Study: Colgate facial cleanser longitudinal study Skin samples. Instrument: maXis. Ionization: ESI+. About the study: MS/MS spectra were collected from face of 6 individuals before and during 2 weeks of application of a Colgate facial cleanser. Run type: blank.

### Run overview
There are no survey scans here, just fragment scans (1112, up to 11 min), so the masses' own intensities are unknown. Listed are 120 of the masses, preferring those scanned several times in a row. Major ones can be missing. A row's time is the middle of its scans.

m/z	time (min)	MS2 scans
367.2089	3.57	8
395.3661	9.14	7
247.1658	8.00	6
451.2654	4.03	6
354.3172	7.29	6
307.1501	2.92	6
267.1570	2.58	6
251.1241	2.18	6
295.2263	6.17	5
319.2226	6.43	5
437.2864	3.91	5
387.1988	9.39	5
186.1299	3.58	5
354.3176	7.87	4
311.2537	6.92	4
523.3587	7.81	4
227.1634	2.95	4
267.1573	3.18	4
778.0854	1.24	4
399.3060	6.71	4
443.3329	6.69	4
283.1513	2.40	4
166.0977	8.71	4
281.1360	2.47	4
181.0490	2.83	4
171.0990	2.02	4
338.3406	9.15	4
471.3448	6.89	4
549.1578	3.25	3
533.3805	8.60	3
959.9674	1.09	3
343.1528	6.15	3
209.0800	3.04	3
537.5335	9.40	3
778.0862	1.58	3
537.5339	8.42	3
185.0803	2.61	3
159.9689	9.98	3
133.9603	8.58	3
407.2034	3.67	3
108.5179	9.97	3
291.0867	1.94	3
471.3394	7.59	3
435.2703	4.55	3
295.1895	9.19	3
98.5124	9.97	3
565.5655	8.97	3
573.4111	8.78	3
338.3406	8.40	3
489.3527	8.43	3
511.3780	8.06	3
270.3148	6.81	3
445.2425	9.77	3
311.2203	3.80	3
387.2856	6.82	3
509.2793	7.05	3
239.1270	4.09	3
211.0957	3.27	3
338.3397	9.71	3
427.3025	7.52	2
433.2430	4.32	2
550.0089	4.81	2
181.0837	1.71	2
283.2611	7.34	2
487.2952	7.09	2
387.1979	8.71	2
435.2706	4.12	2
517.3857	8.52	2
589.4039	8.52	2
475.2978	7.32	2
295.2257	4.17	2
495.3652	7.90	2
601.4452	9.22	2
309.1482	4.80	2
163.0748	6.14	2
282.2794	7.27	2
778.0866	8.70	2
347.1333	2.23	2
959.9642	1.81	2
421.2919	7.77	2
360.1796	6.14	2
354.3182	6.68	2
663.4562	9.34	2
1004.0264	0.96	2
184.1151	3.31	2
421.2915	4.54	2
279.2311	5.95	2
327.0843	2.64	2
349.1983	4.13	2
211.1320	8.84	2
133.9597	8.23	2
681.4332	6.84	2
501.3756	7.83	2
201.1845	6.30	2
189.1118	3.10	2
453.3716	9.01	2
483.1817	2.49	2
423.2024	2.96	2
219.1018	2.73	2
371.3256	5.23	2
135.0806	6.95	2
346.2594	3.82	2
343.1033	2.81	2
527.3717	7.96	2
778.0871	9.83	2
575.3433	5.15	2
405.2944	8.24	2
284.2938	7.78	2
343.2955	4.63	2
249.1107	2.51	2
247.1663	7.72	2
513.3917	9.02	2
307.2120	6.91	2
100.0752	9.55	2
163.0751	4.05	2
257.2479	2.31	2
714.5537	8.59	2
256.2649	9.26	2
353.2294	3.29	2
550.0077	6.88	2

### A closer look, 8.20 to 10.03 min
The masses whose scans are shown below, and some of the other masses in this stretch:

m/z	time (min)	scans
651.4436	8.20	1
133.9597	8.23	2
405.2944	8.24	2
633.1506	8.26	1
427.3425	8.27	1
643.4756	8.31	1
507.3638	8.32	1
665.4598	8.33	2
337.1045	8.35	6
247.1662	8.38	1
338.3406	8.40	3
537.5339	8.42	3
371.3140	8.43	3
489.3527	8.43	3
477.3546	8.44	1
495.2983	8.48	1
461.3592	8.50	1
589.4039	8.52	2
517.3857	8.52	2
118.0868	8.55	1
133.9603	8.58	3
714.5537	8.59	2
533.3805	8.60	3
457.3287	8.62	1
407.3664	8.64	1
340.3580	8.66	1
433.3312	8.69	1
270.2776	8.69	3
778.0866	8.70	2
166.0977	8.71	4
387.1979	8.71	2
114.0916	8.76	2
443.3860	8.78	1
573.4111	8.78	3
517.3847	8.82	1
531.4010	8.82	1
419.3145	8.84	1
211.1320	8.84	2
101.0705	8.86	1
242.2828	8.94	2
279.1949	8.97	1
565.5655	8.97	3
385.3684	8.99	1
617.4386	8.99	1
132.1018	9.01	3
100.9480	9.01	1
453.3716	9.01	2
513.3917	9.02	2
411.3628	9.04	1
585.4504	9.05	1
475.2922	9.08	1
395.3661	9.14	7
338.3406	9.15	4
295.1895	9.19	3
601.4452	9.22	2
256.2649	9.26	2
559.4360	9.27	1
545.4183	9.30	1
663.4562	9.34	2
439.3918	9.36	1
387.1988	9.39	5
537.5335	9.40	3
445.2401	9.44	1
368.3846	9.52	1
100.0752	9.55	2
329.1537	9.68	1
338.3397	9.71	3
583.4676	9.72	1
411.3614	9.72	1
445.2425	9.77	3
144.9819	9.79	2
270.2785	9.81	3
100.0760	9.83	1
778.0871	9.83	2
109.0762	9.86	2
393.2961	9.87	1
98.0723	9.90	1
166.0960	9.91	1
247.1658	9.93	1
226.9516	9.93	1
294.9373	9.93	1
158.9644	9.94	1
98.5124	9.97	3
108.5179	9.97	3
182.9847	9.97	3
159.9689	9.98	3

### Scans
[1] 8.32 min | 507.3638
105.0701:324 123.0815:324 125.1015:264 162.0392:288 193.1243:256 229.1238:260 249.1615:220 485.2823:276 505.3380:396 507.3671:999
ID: By mass alone: 123.0815 C8H11O+, 105.0701 C8H9+.

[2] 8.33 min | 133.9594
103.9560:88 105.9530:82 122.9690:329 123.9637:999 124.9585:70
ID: Reads as inorganic or metal-containing ion.

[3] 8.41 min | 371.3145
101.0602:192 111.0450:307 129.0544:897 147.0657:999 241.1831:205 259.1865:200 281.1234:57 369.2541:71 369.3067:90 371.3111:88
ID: The ion is C22H43O4+. A better scan would help confirm this.
Fragment ions:
m/z 101.0602 C5H9O2+
m/z 111.0450 C6H7O2+
m/z 129.0544 C6H9O3+
m/z 147.0657 C6H11O4+
m/z 371.3111 C22H43O4+ (precursor)

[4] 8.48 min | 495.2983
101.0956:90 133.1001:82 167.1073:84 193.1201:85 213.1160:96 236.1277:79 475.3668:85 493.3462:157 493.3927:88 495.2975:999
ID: The ion is C29H45NaO3P+. This ion alone may not settle the call.

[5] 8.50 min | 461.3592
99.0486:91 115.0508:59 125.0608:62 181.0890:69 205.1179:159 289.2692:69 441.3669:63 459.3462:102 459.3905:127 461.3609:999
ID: By mass alone: 125.0608 C7H9O2+.

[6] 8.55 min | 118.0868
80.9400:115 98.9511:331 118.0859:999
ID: Ion formula probably C5H12NO2+.

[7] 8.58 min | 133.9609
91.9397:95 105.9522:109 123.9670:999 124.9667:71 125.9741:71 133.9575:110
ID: Reads as inorganic or metal-containing ion. A better scan would help confirm this.

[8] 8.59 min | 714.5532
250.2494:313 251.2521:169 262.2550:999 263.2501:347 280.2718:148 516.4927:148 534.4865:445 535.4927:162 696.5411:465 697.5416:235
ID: The ion is C40H76NO9+.

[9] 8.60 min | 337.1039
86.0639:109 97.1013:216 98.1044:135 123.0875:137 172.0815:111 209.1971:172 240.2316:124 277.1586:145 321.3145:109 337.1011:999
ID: Ion formula probably C18H18NaO5+. A better scan would help confirm this.

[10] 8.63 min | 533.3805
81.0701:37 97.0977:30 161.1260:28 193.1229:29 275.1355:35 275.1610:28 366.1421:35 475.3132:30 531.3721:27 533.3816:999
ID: By mass alone: 81.0701 C6H9+.

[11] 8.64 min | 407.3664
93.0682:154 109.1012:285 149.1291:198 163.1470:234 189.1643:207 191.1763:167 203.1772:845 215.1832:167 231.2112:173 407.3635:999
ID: Ion formula probably C30H47+.

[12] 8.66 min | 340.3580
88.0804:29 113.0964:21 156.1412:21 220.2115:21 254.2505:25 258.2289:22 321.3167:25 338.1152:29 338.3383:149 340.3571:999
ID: Ion formula probably C22H46NO+. A better scan would help confirm this.

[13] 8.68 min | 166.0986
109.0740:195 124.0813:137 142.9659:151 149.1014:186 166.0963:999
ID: Ion formula probably C8H12N3O+. A better scan would help confirm this.

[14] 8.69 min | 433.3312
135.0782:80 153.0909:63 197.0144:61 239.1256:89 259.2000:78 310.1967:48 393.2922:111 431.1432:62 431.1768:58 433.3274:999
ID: Ion formula probably C27H45O4+. A better scan would help confirm this.

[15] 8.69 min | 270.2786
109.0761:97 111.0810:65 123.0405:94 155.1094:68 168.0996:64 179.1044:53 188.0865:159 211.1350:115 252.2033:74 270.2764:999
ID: Ion formula probably C17H36NO+. A better scan would help confirm this.

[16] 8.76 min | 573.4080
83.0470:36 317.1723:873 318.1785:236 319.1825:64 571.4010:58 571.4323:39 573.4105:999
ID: Likely formula C33H58O6 ([M+Na]+, ion C33H58NaO6+).
Fragment ions:
m/z 83.0470 C3H8NaO+
m/z 317.1723 C17H26NaO4+
m/z 573.4105 C33H58NaO6+ (precursor)

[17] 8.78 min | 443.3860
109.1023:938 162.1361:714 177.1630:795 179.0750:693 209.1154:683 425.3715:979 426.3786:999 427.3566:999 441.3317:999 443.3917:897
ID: Ion formula probably C30H51O2+. Some main peaks are unassigned, so the spectrum may be mixed.

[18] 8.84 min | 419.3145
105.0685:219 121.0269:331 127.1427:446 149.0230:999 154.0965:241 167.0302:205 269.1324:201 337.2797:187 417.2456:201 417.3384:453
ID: Ion formula probably C26H43O4+. Some main peaks are unassigned, so the spectrum may be mixed.

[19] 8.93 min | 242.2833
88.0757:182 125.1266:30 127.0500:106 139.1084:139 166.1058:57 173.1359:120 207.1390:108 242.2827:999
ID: Ion formula probably C16H36N+.

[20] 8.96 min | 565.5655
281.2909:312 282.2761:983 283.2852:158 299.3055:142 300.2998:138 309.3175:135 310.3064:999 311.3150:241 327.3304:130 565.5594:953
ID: No annotation.

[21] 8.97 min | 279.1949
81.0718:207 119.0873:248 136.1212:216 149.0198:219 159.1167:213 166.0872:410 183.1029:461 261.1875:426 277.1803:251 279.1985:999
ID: By mass alone: 159.1167 C12H15+.

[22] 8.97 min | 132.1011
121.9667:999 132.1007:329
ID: Ion formula probably C6H14NO2+. Some main peaks are unassigned, so the spectrum may be mixed.

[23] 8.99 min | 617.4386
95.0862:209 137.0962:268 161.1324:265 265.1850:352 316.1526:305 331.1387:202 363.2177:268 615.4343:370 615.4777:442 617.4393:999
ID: By mass alone: 161.1324 C12H17+, 95.0862 C7H11+.

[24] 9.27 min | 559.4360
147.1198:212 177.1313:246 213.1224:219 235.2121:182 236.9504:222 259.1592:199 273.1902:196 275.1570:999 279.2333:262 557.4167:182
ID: Ion formula probably C35H59O5+. A better scan would help confirm this.

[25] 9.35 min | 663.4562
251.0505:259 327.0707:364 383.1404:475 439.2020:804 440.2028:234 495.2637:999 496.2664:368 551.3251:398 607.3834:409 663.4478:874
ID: The ion is C42H64O4P+.
Possible structures for C42H63O4P [M+H]+ (probability):
Tris(2,4-di-tert-butylphenyl)phosphate, CC(C)(C)c1ccc(OP(=O)(Oc2ccc(C(C)(C)C)cc2C(C)(C)C)Oc2ccc(C(C)(C)C)cc2C(C)(C)C)c(C(C)(C)C)c1 (0.13)
something else (0.87)
Fragment ions:
m/z 383.1404 C22H24O4P+
m/z 439.2020 C26H32O4P+
m/z 495.2637 C30H40O4P+ loss of C12H24
m/z 551.3251 C34H48O4P+ loss of C8H16
m/z 663.4478 C42H64O4P+ (precursor)

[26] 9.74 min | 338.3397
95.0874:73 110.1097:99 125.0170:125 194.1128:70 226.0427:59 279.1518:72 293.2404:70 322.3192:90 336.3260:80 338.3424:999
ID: The ion is C22H44NO+. A better scan would help confirm this.

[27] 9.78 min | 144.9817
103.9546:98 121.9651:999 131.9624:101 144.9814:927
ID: Ion formula probably C5H2N2NaS+. A better scan would help confirm this. Some main peaks are unassigned, so the spectrum may be mixed.

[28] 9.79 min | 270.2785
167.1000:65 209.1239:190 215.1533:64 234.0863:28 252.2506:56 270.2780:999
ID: Ion formula probably C17H36NO+.

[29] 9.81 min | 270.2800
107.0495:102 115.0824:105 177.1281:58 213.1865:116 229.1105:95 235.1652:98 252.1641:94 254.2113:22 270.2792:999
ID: Ion formula probably C17H36NO+. A better scan would help confirm this.

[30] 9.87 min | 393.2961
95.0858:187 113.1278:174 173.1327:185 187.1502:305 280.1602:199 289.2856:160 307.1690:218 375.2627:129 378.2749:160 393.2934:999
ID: By mass alone: 173.1327 C13H17+, 95.0858 C7H11+.

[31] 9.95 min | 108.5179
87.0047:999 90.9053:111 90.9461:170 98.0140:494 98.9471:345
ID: Reads as inorganic or metal-containing ion. A better scan would help confirm this.

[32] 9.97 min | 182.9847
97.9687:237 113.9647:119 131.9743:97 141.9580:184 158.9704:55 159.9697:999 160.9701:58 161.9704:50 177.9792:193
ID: Reads as inorganic or metal-containing ion.

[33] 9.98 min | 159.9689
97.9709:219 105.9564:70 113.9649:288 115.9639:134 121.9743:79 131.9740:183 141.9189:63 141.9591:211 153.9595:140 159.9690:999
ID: Reads as inorganic or metal-containing ion.

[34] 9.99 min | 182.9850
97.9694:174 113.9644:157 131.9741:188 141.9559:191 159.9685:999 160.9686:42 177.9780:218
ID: Reads as inorganic or metal-containing ion.

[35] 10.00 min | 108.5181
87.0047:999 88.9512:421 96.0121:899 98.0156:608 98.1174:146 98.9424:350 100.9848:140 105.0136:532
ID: Reads as inorganic or metal-containing ion. A better scan would help confirm this.

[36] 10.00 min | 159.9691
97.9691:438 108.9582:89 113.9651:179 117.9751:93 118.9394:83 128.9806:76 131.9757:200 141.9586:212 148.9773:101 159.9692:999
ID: Reads as inorganic or metal-containing ion.

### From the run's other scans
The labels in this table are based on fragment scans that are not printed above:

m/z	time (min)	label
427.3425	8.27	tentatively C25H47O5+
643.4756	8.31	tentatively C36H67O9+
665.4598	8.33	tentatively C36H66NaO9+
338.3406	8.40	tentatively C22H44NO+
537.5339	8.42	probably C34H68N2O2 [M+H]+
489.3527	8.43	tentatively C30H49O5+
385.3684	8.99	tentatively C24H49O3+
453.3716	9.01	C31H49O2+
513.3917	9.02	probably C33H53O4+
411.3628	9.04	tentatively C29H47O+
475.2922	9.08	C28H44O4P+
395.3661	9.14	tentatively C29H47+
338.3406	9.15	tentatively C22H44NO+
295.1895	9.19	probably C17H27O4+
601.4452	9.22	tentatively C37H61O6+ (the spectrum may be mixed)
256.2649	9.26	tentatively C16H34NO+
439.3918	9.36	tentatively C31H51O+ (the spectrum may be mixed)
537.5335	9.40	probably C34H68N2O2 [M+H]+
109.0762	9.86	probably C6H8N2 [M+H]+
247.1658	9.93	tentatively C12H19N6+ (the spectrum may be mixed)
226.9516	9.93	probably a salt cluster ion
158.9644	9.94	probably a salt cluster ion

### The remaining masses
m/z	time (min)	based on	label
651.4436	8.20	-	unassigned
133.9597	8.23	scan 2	probably an inorganic or metal-containing ion
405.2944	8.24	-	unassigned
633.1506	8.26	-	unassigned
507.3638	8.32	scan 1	unassigned
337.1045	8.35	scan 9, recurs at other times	tentatively C18H18NaO5+ (perhaps background, or a peak's tail)
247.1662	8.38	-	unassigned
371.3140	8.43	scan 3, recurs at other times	probably C22H43O4+ (perhaps background, or a peak's tail)
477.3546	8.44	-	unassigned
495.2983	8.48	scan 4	probably C29H45NaO3P+
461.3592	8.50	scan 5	unassigned
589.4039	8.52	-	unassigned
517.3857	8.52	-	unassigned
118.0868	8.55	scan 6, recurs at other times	tentatively C5H12NO2+ (perhaps background, or a peak's tail)
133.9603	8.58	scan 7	probably an inorganic or metal-containing ion
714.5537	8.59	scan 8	probably C40H76NO9+
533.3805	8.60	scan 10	unassigned
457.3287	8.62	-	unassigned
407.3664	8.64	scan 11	tentatively C30H47+
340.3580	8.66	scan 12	tentatively C22H46NO+
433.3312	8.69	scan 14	tentatively C27H45O4+
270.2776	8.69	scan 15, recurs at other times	tentatively C17H36NO+ (perhaps background, or a peak's tail)
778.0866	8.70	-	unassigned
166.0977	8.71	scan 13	tentatively C8H12N3O+
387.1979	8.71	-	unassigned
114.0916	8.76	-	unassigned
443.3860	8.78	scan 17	tentatively C30H51O2+ (the spectrum may be mixed)
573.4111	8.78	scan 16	probably C33H58O6 [M+Na]+
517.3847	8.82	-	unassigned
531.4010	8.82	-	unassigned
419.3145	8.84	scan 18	tentatively C26H43O4+ (the spectrum may be mixed)
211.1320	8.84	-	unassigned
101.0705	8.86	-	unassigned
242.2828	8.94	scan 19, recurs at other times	tentatively C16H36N+ (perhaps background, or a peak's tail)
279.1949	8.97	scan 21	unassigned
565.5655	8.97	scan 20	unassigned
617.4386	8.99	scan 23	unassigned
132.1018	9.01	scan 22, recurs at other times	tentatively C6H14NO2+ (the spectrum may be mixed) (perhaps background, or a peak's tail)
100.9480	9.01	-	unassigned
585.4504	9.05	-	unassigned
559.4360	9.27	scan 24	tentatively C35H59O5+
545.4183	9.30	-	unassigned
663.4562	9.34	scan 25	C42H64O4P+
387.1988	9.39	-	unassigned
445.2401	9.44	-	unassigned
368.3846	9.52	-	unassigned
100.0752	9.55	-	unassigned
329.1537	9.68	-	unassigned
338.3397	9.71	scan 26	probably C22H44NO+
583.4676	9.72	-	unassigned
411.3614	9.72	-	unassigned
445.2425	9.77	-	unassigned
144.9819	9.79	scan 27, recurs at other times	tentatively C5H2N2NaS+ (the spectrum may be mixed) (perhaps background, or a peak's tail)
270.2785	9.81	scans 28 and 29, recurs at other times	tentatively C17H36NO+ (perhaps background, or a peak's tail)
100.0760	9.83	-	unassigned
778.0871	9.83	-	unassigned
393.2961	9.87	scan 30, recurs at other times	unassigned (perhaps background, or a peak's tail)
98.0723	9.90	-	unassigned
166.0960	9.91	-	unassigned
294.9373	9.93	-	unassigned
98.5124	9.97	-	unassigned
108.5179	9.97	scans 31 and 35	probably an inorganic or metal-containing ion
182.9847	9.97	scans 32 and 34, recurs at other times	probably an inorganic or metal-containing ion (perhaps background, or a peak's tail)
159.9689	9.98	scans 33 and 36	probably an inorganic or metal-containing ion